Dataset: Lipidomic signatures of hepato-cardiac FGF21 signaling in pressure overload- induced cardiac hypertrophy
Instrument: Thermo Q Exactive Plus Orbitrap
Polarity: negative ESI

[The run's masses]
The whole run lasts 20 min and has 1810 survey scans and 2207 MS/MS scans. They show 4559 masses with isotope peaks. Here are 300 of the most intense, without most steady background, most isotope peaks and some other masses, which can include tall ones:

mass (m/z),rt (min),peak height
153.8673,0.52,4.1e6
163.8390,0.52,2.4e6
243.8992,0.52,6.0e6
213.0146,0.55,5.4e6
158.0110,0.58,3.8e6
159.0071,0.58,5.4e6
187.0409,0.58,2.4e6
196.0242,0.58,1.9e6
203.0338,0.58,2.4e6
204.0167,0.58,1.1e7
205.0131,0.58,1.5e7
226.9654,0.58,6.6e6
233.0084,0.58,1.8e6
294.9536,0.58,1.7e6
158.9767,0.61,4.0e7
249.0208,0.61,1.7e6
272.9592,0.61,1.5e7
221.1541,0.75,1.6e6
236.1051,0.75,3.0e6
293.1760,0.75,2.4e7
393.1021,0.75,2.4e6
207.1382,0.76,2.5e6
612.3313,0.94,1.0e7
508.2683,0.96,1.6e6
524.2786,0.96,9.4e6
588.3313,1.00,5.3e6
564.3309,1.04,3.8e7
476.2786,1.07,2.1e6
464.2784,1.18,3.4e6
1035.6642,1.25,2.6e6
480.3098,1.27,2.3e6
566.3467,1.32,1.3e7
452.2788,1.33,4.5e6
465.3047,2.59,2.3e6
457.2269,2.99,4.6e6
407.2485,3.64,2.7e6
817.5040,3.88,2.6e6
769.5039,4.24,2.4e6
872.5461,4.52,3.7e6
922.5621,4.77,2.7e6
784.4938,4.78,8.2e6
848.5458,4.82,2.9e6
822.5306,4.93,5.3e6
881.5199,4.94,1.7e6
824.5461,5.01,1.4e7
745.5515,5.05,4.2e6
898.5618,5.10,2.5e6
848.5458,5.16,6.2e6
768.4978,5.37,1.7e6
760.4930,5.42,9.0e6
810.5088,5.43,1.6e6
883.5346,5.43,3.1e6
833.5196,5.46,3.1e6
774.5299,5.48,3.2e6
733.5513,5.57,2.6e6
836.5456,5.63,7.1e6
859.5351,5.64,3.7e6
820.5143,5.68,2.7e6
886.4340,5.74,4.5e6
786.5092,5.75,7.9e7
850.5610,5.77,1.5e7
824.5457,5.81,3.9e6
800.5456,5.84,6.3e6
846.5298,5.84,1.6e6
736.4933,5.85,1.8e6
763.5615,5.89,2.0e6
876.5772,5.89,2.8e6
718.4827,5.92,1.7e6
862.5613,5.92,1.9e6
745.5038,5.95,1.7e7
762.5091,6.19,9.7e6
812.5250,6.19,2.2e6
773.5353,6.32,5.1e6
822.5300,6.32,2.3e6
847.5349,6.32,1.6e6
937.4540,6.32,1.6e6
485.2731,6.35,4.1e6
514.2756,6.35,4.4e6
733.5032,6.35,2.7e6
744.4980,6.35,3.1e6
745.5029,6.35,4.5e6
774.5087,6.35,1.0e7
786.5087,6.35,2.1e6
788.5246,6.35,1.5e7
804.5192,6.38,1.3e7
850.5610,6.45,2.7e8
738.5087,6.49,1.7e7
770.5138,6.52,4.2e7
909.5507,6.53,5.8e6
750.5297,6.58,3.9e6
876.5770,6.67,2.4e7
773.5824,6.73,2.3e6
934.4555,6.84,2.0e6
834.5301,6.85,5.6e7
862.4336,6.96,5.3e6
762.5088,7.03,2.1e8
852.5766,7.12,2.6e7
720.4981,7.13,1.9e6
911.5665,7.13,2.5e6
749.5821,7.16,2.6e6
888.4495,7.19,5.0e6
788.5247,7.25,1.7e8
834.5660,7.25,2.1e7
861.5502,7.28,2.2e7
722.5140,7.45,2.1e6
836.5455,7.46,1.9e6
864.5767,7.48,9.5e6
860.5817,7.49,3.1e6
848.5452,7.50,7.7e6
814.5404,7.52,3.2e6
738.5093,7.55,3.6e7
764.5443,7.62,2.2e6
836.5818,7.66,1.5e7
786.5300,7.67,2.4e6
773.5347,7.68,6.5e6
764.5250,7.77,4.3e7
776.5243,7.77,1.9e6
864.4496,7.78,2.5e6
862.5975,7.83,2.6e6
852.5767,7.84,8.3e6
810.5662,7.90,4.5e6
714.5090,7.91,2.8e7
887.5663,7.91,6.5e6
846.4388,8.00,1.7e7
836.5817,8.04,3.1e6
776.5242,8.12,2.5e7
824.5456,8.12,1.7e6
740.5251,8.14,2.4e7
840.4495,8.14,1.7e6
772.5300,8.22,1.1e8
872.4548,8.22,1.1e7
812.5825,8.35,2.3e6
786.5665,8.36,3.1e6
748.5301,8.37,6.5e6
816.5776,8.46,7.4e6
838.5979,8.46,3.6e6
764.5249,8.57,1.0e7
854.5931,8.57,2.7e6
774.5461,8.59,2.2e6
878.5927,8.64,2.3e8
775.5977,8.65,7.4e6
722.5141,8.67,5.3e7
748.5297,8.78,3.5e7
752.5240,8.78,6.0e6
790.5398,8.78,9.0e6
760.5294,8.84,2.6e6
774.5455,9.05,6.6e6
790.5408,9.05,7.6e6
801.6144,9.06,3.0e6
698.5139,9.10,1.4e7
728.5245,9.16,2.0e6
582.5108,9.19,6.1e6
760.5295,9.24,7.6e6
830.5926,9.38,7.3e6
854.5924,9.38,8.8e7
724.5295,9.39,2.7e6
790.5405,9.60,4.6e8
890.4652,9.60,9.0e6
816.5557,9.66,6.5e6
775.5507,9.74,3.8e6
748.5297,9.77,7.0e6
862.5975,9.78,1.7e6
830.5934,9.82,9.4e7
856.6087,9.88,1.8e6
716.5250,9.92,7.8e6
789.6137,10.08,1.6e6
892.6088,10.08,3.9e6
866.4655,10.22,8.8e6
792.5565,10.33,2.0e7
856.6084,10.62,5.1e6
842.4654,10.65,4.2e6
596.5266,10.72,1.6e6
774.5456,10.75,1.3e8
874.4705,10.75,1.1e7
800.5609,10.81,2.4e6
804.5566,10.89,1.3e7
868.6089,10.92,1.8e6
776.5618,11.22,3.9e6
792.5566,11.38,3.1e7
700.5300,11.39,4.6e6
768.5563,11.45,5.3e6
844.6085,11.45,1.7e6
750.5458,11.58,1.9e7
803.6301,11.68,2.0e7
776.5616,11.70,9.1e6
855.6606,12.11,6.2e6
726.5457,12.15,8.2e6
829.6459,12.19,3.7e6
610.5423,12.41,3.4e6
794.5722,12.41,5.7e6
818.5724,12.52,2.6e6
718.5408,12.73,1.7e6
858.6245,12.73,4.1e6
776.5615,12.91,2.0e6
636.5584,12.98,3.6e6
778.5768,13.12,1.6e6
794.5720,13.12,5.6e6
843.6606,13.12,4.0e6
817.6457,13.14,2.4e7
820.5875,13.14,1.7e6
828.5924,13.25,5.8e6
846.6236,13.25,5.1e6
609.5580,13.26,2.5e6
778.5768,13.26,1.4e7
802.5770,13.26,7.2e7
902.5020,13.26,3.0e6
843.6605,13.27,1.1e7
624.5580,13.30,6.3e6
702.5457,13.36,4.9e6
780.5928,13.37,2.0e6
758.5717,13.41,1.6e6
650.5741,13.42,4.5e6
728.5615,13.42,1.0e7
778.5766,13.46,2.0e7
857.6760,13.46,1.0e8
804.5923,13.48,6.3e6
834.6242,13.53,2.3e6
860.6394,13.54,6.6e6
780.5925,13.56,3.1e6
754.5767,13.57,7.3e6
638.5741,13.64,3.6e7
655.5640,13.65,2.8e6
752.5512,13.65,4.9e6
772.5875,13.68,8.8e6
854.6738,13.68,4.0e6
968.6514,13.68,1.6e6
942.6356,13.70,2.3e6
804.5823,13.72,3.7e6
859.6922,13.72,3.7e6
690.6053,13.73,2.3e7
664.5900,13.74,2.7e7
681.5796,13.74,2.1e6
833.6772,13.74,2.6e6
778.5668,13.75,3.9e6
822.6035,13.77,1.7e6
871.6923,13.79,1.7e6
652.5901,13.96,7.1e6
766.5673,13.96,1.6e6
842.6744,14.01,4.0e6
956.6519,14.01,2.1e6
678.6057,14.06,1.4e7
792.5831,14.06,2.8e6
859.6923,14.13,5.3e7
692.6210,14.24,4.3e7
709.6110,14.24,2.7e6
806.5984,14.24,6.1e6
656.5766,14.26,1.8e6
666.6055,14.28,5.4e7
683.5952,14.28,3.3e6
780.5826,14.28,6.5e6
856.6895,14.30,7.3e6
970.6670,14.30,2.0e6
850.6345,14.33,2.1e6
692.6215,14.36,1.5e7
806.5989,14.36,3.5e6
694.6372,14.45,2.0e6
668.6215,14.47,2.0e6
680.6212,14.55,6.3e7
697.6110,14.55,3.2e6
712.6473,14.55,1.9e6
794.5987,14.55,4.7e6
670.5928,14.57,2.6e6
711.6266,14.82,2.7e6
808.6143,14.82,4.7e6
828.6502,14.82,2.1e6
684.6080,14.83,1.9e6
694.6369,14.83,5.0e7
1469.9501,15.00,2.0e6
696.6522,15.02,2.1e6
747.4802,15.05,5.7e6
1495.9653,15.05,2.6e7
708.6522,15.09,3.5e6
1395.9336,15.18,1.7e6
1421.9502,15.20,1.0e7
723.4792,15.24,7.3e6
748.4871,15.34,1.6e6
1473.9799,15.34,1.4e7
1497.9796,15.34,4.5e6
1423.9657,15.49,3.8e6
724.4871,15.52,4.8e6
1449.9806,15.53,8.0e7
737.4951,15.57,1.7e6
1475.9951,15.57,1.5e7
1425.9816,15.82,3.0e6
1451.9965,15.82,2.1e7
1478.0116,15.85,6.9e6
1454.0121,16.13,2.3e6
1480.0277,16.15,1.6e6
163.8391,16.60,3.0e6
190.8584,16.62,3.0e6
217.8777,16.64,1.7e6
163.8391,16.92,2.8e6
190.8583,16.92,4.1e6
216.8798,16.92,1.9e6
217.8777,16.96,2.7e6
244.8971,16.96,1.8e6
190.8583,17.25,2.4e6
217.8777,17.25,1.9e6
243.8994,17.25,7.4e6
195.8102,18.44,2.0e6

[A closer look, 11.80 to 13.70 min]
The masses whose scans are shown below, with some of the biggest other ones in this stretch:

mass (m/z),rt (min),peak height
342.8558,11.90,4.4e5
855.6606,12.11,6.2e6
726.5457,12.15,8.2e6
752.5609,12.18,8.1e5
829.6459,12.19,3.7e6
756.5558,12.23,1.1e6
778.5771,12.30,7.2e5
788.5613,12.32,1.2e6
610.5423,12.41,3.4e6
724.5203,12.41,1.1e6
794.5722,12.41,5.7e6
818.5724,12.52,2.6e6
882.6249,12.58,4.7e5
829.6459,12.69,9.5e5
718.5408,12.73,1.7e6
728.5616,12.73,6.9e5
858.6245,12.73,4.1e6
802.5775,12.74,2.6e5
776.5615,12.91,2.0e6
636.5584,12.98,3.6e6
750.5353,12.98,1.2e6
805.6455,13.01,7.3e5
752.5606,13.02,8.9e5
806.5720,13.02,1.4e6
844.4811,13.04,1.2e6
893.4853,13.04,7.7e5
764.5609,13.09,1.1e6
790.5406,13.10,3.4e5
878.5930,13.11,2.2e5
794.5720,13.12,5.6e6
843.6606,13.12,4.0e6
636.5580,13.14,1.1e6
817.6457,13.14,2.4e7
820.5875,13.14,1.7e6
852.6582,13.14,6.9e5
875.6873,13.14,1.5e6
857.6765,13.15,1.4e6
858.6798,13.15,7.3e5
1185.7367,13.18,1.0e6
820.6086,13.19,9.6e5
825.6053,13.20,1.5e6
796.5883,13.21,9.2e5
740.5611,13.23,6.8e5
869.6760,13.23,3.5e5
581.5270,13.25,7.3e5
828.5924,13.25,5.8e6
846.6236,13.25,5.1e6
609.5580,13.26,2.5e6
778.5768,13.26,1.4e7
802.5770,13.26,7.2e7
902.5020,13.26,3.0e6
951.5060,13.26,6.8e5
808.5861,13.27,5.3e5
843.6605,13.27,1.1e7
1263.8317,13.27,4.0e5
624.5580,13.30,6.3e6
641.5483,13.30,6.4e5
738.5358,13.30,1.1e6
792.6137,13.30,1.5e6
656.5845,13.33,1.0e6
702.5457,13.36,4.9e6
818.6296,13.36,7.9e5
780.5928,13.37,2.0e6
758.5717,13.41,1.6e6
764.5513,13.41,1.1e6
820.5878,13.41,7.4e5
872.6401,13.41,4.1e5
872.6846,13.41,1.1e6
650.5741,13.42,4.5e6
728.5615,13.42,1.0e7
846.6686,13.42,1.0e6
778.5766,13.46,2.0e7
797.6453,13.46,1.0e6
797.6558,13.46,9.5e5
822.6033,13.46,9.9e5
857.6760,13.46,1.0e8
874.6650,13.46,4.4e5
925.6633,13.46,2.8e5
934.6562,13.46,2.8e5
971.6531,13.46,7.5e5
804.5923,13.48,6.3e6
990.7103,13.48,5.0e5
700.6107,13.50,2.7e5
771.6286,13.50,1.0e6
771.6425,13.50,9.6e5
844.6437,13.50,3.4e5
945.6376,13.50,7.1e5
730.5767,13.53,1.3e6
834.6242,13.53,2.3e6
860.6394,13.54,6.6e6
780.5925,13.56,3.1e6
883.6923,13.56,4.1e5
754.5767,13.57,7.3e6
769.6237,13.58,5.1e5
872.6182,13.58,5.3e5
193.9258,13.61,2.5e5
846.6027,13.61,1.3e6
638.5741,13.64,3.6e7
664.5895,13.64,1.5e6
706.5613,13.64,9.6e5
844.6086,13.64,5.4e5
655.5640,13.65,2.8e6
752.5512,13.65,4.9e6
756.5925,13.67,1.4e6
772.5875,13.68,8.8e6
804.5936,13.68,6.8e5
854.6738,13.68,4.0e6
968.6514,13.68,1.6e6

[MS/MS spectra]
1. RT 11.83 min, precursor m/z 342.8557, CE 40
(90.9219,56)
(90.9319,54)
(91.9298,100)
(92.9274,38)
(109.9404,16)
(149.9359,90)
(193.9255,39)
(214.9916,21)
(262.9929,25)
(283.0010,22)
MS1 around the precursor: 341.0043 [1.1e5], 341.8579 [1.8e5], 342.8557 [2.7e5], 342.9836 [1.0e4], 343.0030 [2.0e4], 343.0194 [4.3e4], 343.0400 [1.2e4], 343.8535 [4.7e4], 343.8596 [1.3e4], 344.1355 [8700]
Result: Likely inorganic or metal-containing ion. (p = 0.80)

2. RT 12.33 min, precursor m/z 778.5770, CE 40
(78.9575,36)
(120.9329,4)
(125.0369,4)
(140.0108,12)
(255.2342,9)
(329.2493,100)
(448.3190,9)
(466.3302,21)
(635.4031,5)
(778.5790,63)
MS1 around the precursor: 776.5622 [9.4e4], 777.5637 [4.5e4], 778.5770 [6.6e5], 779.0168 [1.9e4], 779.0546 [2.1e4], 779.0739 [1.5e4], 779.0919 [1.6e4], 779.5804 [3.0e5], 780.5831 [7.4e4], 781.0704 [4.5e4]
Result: Ion C45H81NO7P-, likely [M-H]- of C45H82NO7P; structure open. (p = 0.99)

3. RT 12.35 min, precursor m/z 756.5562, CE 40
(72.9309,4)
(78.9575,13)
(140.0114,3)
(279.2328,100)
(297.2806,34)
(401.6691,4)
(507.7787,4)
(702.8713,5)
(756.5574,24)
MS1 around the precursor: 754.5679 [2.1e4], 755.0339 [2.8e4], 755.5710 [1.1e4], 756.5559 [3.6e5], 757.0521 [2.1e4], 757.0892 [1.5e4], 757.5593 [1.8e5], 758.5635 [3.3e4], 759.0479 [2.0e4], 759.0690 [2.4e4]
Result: [M-H]- of PE 18:2_19:0, C42H80NO8P (rule-based lipid annotation).

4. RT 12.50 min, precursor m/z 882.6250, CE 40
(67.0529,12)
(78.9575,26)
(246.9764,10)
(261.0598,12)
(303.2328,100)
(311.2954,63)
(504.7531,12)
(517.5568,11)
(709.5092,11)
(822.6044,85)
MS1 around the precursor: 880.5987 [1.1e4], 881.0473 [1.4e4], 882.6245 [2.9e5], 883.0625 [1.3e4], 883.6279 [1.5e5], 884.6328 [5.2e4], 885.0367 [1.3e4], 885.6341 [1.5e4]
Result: Lipid: PC 20:0_20:4 (C48H88NO8P, [M+HCOO]-).

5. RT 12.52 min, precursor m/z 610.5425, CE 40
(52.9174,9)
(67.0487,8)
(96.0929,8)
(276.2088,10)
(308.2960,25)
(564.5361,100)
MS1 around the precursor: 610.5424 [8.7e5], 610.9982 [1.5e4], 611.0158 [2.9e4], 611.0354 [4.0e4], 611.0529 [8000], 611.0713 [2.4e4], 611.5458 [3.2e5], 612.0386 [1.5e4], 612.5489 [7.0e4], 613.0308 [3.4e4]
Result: The ion is C37H72NO5-. (p = 0.97)

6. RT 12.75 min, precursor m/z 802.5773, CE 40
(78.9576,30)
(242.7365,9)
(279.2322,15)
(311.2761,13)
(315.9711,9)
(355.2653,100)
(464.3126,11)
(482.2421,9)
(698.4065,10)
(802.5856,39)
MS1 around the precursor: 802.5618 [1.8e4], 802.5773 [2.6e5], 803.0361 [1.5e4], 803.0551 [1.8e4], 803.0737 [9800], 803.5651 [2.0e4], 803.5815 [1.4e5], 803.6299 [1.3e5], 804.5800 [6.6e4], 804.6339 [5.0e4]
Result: Ion C47H81NO7P-, likely [M-H]- of C47H82NO7P; structure open. (p = 0.92) Likely class: Glycerophospholipids.

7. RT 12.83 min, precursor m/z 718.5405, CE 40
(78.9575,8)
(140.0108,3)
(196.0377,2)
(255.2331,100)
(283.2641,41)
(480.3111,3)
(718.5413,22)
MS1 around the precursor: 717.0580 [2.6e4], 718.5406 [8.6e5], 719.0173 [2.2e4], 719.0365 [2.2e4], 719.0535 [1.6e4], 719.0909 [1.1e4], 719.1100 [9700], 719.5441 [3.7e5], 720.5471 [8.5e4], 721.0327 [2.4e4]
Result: Fragments are those of a phosphatidylethanolamine. Mass fits PE 16:0_18:0, C39H78NO8P, as [M-H]-.

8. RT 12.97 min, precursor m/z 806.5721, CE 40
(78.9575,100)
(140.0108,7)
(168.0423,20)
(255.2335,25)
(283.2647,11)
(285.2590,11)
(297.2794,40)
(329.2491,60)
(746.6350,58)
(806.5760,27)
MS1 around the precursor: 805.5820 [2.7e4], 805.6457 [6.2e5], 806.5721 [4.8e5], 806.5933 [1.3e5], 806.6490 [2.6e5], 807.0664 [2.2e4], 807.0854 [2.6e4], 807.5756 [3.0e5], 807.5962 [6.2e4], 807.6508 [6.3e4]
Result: Fragments: 329.2491 C22H33O2-, 297.2794 C19H37O2-, 285.2590 C21H33-, 283.2647 C18H35O2-, 255.2335 C16H31O2-, 168.0423 C4H11NO4P-. [M-H]- of PE 19:0_22:5, C46H82NO8P (rule-based lipid annotation).

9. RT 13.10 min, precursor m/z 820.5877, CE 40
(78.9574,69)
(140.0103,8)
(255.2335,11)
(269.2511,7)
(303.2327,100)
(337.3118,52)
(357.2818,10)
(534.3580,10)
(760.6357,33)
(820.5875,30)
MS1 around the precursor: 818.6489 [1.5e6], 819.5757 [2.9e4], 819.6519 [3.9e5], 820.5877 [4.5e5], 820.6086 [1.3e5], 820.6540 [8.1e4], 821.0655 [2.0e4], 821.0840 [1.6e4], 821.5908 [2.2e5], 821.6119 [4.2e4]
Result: [M-H]- of PE 20:4_22:1, C47H84NO8P (rule-based lipid annotation).

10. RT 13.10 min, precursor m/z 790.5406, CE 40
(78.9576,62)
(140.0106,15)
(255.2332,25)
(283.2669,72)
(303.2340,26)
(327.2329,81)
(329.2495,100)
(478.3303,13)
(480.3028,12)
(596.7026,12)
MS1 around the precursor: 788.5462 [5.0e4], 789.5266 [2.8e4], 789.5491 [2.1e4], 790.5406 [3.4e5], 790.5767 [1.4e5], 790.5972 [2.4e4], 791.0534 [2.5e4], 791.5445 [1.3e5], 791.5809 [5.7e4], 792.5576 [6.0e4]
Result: Ion C45H77NO8P-, likely [M-H]- of C45H78NO8P; structure open. (p = 0.92) Likely class: Glycerophospholipids.

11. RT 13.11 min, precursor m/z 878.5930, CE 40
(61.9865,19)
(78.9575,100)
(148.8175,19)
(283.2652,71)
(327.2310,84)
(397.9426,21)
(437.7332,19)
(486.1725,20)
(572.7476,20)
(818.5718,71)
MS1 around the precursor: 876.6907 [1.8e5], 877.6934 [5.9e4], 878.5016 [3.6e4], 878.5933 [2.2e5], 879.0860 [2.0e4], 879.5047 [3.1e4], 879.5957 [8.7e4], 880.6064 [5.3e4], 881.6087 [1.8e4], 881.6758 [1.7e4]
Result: PC 18:0_22:6, C48H84NO8P, [M+HCOO]-; phosphatidylcholine by its class-specific fragments.

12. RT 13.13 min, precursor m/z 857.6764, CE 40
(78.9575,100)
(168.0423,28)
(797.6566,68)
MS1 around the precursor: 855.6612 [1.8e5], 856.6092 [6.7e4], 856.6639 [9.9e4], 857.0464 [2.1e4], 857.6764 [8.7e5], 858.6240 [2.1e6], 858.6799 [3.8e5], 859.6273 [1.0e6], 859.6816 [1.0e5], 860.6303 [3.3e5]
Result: The ion is C48H94N2O8P-. Some main peaks are unassigned, so the spectrum may be mixed.

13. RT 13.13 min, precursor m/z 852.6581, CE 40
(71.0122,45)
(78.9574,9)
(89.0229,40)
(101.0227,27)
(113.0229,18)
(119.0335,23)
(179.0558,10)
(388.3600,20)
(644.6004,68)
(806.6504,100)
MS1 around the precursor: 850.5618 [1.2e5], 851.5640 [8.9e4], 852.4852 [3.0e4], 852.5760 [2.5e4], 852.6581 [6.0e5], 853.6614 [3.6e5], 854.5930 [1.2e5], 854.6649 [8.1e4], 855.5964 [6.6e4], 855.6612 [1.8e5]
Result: Assigned product ions: 806.6504 C48H88NO8-, 179.0558 C6H11O6-. The ion is C49H90NO10-.

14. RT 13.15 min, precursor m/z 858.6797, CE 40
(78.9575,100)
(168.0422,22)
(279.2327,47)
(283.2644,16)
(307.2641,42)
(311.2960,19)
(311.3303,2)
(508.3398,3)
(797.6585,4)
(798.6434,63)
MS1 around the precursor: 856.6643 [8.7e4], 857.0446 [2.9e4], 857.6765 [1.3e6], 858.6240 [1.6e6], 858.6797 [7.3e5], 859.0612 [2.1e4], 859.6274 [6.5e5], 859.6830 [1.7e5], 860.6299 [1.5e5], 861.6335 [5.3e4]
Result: The ion is C48H94N2O8P-. The selected precursor is its M+1 isotope peak. The spectrum may be mixed.

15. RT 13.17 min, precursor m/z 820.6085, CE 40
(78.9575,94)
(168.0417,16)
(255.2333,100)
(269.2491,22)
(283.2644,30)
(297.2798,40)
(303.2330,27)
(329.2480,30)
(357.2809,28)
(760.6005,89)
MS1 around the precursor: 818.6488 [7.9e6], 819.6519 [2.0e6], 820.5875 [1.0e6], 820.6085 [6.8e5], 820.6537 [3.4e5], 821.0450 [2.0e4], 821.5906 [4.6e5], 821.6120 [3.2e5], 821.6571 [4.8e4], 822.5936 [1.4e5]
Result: Ion C44H87NO10P-, likely [M+HCOO]- of C43H86NO8P; structure open. (p = 0.97)

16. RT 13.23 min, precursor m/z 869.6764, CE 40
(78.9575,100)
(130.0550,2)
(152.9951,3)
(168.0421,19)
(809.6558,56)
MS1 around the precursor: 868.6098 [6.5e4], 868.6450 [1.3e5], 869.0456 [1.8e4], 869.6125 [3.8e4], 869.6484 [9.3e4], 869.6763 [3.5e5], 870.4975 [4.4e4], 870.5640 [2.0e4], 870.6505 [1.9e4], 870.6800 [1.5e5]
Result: Ion formula probably C49H94N2O8P-. Some main peaks are unassigned, so the spectrum may be mixed.

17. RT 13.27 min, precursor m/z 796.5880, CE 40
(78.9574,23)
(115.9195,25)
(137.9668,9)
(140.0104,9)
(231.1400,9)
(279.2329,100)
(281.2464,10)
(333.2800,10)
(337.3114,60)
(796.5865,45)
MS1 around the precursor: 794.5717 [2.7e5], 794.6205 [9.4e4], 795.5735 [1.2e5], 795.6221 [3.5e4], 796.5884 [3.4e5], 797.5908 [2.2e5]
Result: Assigned ions: 337.3114 C22H41O2-, 333.2800 C22H37O2-, 279.2329 C18H31O2-. The fragments point to phosphatidylethanolamine: PE 18:2_22:1, C45H84NO8P, [M-H]-.

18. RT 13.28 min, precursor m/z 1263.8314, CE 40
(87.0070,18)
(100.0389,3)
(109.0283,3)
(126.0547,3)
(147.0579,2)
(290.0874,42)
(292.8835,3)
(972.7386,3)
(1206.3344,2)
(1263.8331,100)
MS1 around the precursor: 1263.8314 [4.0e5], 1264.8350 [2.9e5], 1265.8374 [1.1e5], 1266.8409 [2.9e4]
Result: Ion C65H119N2O21-, likely [M-H]- of C65H120N2O21; structure open. (p = 0.90).
Candidates for C65H120N2O21 [M-H]-, with the chance of each:
  GM3 d18:1/24:0, CCCCCCCCCCCCCC=CC(O)C(COC1OC(CO)C(OC2OC(CO)C(O)C(OC3(C(=O)O)CC(O)C(NC(C)=O)C(C(O)C(O)CO)O3)C2O)C(O)C1O)NC(=O)CCCCCCCCCCCCCCCCCCCCCCC 28%
  GM3 d20:1/22:0, CCCCCCCCCCCCCCCC=CC(O)C(COC1OC(CO)C(OC2OC(CO)C(O)C(OC3(C(=O)O)CC(O)C(NC(C)=O)C(C(O)C(O)CO)O3)C2O)C(O)C1O)NC(=O)CCCCCCCCCCCCCCCCCCCCC 10%
  something else 62%

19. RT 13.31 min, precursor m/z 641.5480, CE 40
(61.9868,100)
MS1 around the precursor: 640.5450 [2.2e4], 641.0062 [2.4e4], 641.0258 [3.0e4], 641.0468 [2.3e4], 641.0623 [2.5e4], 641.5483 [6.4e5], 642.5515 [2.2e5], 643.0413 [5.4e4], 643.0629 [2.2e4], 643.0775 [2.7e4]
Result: Likely inorganic or metal-containing ion. (p = 0.65)

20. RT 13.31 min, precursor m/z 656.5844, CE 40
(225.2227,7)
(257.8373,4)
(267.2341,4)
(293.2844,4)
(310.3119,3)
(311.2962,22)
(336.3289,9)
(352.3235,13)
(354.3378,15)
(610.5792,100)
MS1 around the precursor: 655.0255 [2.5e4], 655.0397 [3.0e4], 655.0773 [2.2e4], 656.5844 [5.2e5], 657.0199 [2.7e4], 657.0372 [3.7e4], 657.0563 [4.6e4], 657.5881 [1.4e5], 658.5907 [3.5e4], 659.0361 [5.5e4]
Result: The ion is C39H78NO6-.

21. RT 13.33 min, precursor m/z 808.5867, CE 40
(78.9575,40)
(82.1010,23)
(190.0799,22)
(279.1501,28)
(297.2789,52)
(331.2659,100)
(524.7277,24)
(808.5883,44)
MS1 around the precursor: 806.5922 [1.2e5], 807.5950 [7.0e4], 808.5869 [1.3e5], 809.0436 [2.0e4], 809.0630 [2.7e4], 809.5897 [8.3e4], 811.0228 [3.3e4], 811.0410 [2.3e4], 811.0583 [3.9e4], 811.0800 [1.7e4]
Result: Ion formula probably C46H83NO8P-. This scan alone may not settle the call.

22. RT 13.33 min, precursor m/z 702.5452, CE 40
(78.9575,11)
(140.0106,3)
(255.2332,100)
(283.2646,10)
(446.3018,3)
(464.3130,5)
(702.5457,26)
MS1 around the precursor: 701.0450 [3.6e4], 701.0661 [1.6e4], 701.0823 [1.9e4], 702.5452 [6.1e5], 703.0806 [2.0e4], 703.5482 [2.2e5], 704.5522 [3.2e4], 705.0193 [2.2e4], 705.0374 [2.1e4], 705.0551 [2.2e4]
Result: Assigned ions: 464.3130 C23H47NO6P-, 283.2646 C18H35O2-, 255.2332 C16H31O2-. The ion is C39H77NO7P-. (p = 0.99) Likely class: Glycerophospholipids.

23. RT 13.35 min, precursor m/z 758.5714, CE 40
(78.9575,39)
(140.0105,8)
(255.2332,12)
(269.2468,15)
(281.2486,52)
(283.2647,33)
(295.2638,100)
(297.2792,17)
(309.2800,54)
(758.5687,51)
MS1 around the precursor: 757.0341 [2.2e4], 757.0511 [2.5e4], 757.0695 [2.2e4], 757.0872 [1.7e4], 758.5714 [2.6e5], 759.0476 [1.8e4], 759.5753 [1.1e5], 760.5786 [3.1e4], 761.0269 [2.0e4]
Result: Fragments: 309.2800 C20H37O2-, 297.2792 C19H37O2-, 295.2638 C19H35O2-, 283.2647 C18H35O2-, 281.2486 C18H33O2-, 255.2332 C16H31O2-. Level 3: PE 37:1 | C42H82NO8P | [M-H]-.

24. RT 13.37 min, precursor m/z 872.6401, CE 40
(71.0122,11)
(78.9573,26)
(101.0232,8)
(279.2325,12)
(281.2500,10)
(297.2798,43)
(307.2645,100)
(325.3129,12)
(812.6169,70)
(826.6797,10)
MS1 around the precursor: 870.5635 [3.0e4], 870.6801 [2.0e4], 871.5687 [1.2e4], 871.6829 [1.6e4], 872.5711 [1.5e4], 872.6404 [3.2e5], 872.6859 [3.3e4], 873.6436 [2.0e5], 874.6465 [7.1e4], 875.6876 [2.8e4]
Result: Lipid: PC 19:0_20:2 (C47H90NO8P, [M+HCOO]-). Double-bond positions are not determined.

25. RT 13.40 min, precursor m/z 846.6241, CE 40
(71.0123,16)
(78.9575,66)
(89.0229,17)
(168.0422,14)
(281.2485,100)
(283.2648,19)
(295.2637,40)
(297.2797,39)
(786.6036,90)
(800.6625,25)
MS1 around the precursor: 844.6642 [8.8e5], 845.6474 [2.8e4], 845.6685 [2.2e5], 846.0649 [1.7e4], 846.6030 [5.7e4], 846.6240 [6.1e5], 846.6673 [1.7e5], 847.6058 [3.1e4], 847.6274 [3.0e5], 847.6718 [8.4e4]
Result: Assigned product ions: 297.2797 C19H37O2-, 295.2637 C19H35O2-, 281.2485 C18H33O2-. Level 3: PC 37:1 | C45H88NO8P | [M+HCOO]-.

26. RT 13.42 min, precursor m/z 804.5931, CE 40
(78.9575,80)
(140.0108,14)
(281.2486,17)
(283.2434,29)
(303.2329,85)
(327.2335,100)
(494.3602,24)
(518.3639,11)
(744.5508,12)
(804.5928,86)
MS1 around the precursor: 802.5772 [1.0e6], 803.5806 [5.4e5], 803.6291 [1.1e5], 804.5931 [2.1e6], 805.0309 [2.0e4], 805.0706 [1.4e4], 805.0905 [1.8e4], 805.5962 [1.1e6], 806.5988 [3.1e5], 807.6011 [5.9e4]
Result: Ion C47H83NO7P-, likely [M-H]- of C47H84NO7P; structure open. (p = 0.94)

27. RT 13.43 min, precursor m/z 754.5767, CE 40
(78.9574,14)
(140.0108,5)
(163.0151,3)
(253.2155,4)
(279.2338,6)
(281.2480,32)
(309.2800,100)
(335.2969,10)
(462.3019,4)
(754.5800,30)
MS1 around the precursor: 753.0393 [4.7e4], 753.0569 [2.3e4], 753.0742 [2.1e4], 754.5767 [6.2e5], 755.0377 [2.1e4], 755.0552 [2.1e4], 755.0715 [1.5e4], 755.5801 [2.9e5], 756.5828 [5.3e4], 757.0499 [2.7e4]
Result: Assigned product ions: 309.2800 C20H37O2-, 281.2480 C18H33O2-, 140.0108 C2H7NO4P-. Ion C43H81NO7P-, likely [M-H]- of C43H82NO7P; structure open. (p = 0.96)

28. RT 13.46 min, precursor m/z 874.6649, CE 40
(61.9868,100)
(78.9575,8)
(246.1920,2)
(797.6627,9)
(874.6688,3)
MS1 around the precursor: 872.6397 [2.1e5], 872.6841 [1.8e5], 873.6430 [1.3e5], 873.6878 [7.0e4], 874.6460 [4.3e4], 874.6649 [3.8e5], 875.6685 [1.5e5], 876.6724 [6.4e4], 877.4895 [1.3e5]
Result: Ion formula probably C48H92NO12-. This ion alone may not settle the call. Some main peaks are unassigned, so the spectrum may be mixed.

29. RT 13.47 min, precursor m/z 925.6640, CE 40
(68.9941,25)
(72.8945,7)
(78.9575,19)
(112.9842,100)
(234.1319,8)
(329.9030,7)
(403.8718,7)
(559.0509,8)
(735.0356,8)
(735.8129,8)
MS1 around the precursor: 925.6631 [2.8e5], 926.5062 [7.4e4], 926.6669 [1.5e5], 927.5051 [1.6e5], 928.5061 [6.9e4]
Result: Ion formula probably C49H95N2NaO10P-. This ion alone may not settle the call.

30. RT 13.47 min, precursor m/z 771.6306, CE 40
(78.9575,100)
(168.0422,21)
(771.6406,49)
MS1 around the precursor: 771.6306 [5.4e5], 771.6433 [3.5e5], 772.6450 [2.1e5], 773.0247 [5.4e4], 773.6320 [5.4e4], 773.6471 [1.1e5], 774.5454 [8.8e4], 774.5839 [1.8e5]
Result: Ion formula probably C44H86N2O6P-. The selected precursor is its M+2 isotope peak.

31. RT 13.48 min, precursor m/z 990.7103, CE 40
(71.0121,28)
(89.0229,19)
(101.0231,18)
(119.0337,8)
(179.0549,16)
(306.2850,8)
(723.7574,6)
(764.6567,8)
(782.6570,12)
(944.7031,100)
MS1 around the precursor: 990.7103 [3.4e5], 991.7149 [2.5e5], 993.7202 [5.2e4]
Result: Ion formula probably C53H100NO15-. This scan alone may not settle the call. (p = 0.70)

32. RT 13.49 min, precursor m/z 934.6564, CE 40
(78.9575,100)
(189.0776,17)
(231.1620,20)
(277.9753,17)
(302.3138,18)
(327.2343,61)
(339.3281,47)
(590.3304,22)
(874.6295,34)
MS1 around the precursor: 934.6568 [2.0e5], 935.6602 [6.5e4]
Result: [M+HCOO]- of PC 22:0_22:6, C52H92NO8P (rule-based lipid annotation).

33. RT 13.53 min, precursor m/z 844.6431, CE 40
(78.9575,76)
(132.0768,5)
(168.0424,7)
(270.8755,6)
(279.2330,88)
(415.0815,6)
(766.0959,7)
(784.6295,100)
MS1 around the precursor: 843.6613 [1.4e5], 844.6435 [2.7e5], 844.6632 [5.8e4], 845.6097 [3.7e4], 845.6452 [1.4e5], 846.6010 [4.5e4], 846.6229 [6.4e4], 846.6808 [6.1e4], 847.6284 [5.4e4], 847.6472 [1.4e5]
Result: Ion formula probably C47H91NO9P-.

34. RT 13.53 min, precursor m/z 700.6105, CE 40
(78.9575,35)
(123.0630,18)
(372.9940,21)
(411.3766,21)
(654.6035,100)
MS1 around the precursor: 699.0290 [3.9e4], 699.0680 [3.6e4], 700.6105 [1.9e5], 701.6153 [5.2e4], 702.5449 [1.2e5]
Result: The ion is C41H82NO7-. (p = 0.93) Likely class: Sphingolipids.

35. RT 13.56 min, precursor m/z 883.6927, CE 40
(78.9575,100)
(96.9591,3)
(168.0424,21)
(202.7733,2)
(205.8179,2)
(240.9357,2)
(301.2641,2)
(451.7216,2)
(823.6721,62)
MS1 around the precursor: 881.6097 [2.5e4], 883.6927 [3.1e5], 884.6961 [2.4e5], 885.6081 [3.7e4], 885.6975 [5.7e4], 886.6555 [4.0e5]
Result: Level 3: SM 44:3;O2 | C49H95N2O6P | [M+HCOO]-.

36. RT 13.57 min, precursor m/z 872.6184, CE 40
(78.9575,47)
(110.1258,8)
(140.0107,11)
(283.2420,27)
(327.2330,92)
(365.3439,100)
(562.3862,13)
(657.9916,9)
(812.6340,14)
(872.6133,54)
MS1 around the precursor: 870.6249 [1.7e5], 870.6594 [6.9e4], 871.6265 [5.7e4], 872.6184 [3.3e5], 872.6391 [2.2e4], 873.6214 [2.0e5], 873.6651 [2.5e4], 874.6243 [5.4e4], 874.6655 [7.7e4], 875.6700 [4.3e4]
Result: Fragment formulas: 327.2330 C22H31O2-, 283.2420 C21H31-. phosphatidylethanolamine; PE 22:6_24:1; C51H88NO8P; [M-H]-.

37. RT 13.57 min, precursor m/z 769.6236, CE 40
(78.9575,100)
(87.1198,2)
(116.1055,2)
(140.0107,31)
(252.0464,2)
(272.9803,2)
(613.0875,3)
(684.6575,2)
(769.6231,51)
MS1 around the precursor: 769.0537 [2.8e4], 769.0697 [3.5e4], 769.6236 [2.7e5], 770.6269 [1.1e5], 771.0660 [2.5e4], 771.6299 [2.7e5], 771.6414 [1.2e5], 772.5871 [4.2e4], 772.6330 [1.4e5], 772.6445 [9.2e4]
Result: Ion formula probably C44H86N2O6P-. This scan alone may not settle the call. Some main peaks are unassigned, so the spectrum may be mixed.

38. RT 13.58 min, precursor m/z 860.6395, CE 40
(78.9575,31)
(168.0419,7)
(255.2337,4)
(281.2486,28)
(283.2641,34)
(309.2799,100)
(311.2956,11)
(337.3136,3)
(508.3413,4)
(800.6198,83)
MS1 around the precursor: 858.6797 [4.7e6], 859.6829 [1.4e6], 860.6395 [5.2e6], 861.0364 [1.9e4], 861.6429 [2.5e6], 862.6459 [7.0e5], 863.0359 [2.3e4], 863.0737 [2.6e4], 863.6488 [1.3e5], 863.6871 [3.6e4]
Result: Fragments: 311.2956 C20H39O2-, 309.2799 C20H37O2-, 283.2641 C18H35O2-, 281.2486 C18H33O2-. [M+HCOO]- of PC 38:1, C46H90NO8P (rule-based lipid annotation).

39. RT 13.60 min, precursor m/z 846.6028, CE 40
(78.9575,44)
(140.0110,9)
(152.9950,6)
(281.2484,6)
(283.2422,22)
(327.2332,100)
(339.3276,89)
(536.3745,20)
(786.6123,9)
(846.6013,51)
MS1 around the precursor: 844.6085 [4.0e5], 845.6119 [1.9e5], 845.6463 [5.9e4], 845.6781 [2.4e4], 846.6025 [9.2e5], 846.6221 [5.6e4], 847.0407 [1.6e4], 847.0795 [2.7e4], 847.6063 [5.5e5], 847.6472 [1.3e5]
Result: Fragments: 536.3745 C34H50NO4-, 327.2332 C22H31O2-, 283.2422 C21H31-, 140.0110 C2H7NO4P-. Lipid: PE 22:0_22:6 (C49H86NO8P, [M-H]-).

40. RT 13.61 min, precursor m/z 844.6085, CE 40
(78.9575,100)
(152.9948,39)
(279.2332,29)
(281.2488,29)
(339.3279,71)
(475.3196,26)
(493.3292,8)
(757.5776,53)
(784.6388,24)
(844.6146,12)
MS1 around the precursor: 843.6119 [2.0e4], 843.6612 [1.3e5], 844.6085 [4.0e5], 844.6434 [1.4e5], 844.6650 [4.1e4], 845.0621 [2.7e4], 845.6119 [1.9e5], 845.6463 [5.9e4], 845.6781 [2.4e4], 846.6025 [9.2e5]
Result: Peaks explained: 493.3292 C25H50O7P-, 475.3196 C25H48O6P-, 281.2488 C18H33O2-, 279.2332 C18H31O2-, 152.9948 C3H6O5P-. The fragments point to phosphatidylserine: PS 18:1_22:0, C46H88NO10P, [M-H]-. Double-bond positions are not determined.

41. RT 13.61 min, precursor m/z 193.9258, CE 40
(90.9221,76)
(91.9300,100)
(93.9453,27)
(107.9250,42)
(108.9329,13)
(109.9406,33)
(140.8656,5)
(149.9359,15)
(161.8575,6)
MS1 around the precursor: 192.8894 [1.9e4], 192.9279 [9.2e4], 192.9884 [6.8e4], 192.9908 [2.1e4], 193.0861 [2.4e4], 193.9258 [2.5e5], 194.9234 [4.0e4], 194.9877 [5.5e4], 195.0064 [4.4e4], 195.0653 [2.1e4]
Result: Likely inorganic or metal-containing ion. (p = 0.80)

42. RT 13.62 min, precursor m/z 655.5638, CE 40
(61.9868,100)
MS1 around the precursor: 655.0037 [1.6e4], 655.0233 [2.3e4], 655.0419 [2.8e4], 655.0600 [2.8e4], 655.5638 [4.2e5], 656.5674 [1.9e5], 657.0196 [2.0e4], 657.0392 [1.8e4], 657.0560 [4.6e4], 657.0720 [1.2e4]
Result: Ion formula probably C38H75N2O6-. This ion alone may not settle the call. Some main peaks are unassigned, so the spectrum may be mixed.

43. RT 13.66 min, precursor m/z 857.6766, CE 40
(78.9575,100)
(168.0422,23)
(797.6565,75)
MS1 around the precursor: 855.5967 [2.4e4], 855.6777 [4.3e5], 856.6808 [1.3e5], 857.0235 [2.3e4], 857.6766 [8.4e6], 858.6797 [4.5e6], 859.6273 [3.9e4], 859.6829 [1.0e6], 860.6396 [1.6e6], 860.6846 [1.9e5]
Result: [M+HCOO]- of SM 42:2;O2, C47H93N2O6P (rule-based lipid annotation).

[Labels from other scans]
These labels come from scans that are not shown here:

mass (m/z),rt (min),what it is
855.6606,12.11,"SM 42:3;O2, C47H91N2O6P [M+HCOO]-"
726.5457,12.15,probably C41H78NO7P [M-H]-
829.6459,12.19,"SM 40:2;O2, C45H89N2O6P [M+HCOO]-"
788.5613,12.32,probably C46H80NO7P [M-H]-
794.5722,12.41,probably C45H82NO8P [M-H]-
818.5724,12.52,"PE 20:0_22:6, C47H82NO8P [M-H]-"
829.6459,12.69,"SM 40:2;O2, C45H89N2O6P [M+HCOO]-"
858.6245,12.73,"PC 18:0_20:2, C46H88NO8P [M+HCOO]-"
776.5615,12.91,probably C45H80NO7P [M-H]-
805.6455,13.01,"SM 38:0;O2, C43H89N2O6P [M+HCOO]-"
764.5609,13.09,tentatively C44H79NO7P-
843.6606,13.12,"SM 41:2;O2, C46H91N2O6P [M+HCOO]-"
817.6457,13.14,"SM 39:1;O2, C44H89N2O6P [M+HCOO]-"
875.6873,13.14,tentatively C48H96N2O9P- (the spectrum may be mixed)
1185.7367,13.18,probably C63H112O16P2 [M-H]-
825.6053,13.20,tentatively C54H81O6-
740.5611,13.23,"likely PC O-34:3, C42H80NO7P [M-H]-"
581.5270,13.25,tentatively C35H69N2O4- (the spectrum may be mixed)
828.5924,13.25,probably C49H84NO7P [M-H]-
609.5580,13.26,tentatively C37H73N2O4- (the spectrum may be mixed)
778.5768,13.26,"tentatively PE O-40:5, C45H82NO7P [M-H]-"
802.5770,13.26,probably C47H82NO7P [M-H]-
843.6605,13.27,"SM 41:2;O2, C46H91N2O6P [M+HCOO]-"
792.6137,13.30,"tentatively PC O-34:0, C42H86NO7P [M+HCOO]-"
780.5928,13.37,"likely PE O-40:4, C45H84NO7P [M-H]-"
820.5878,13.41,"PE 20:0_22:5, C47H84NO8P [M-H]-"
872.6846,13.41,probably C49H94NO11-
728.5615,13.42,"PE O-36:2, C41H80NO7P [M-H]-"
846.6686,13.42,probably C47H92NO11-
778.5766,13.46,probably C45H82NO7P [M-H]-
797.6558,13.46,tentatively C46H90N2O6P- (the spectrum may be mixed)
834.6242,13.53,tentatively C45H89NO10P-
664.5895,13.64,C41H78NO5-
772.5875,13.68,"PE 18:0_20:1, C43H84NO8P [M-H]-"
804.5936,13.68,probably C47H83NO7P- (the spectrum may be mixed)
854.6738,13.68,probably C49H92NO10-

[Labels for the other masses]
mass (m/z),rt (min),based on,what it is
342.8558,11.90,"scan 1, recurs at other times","probably an inorganic or metal-containing ion (perhaps background, or a peak's tail)"
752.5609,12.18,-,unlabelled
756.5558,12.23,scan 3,"PE 18:2_19:0, C42H80NO8P [M-H]-"
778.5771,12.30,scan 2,probably C45H82NO7P [M-H]-
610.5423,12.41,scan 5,C37H72NO5-
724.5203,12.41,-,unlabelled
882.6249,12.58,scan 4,"PC 20:0_20:4, C48H88NO8P [M+HCOO]-"
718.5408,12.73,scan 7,"PE 16:0_18:0, C39H78NO8P [M-H]-"
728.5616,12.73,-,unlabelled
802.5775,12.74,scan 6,probably C47H82NO7P [M-H]-
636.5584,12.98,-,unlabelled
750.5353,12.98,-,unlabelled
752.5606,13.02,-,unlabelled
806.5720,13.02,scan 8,"PE 19:0_22:5, C46H82NO8P [M-H]-"
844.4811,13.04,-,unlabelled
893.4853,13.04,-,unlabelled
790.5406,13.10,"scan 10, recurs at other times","probably C45H78NO8P [M-H]- (perhaps background, or a peak's tail)"
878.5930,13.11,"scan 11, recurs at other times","PC 18:0_22:6, C48H84NO8P [M+HCOO]- (perhaps background, or a peak's tail)"
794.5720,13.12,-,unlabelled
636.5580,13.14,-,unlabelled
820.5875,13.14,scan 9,"PE 20:4_22:1, C47H84NO8P [M-H]-"
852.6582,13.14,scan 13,probably C49H90NO10-
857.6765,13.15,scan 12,probably C48H94N2O8P- (the spectrum may be mixed)
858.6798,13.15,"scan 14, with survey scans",probably an isotope peak of 857.6765
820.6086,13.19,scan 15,probably C43H86NO8P [M+HCOO]-
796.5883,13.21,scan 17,"PE 18:2_22:1, C45H84NO8P [M-H]-"
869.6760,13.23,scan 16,tentatively C49H94N2O8P- (the spectrum may be mixed)
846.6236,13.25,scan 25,"PC 37:1, C45H88NO8P [M+HCOO]-"
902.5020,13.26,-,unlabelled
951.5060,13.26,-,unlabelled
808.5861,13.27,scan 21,tentatively C46H83NO8P-
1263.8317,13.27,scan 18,probably C65H120N2O21 [M-H]-
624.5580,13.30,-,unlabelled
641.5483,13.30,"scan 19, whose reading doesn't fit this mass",unlabelled
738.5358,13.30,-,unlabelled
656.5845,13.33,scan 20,probably C39H78NO6-
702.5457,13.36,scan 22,C39H77NO7P-
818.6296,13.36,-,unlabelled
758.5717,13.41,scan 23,"PE 37:1, C42H82NO8P [M-H]-"
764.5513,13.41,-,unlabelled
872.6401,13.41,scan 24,"PC 19:0_20:2, C47H90NO8P [M+HCOO]-"
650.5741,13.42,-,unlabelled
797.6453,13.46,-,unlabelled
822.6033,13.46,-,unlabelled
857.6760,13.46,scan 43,"SM 42:2;O2, C47H93N2O6P [M+HCOO]-"
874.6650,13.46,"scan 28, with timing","tentatively C48H92NO12- (the spectrum may be mixed), though it may just be [M+NO3]- of the molecule that gives 857.6760 (SM 42:2;O2)"
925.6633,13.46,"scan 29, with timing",probably [M+HCOO+HCOONa]- of the molecule that gives 857.6760 (SM 42:2;O2)
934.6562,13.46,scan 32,"PC 22:0_22:6, C52H92NO8P [M+HCOO]-"
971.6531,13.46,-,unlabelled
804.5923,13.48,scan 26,probably C47H84NO7P [M-H]-
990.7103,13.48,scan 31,tentatively C53H100NO15-
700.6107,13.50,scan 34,C41H82NO7-
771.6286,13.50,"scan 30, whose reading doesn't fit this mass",unlabelled
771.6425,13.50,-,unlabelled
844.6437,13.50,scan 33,tentatively C47H91NO9P-
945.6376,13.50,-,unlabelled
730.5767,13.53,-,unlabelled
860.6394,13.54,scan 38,"PC 38:1, C46H90NO8P [M+HCOO]-"
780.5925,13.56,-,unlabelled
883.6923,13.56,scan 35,"SM 44:3;O2, C49H95N2O6P [M+HCOO]-"
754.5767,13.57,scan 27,probably C43H82NO7P [M-H]-
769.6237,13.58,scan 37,tentatively C44H86N2O6P- (the spectrum may be mixed)
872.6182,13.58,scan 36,"PE 22:6_24:1, C51H88NO8P [M-H]-"
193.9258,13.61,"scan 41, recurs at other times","probably an inorganic or metal-containing ion (perhaps background, or a peak's tail)"
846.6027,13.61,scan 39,"PE 22:0_22:6, C49H86NO8P [M-H]-"
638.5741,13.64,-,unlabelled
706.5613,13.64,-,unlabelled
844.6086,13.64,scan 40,"PS 18:1_22:0, C46H88NO10P [M-H]-"
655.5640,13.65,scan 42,tentatively C38H75N2O6- (the spectrum may be mixed)
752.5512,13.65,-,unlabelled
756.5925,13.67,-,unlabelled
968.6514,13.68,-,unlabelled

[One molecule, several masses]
- At 13.46 min, 2 masses probably come from one molecule, SM 42:2;O2 (C47H93N2O6P): 857.6760 [M+HCOO]- and 925.6633 [M+HCOO+HCOONa]-.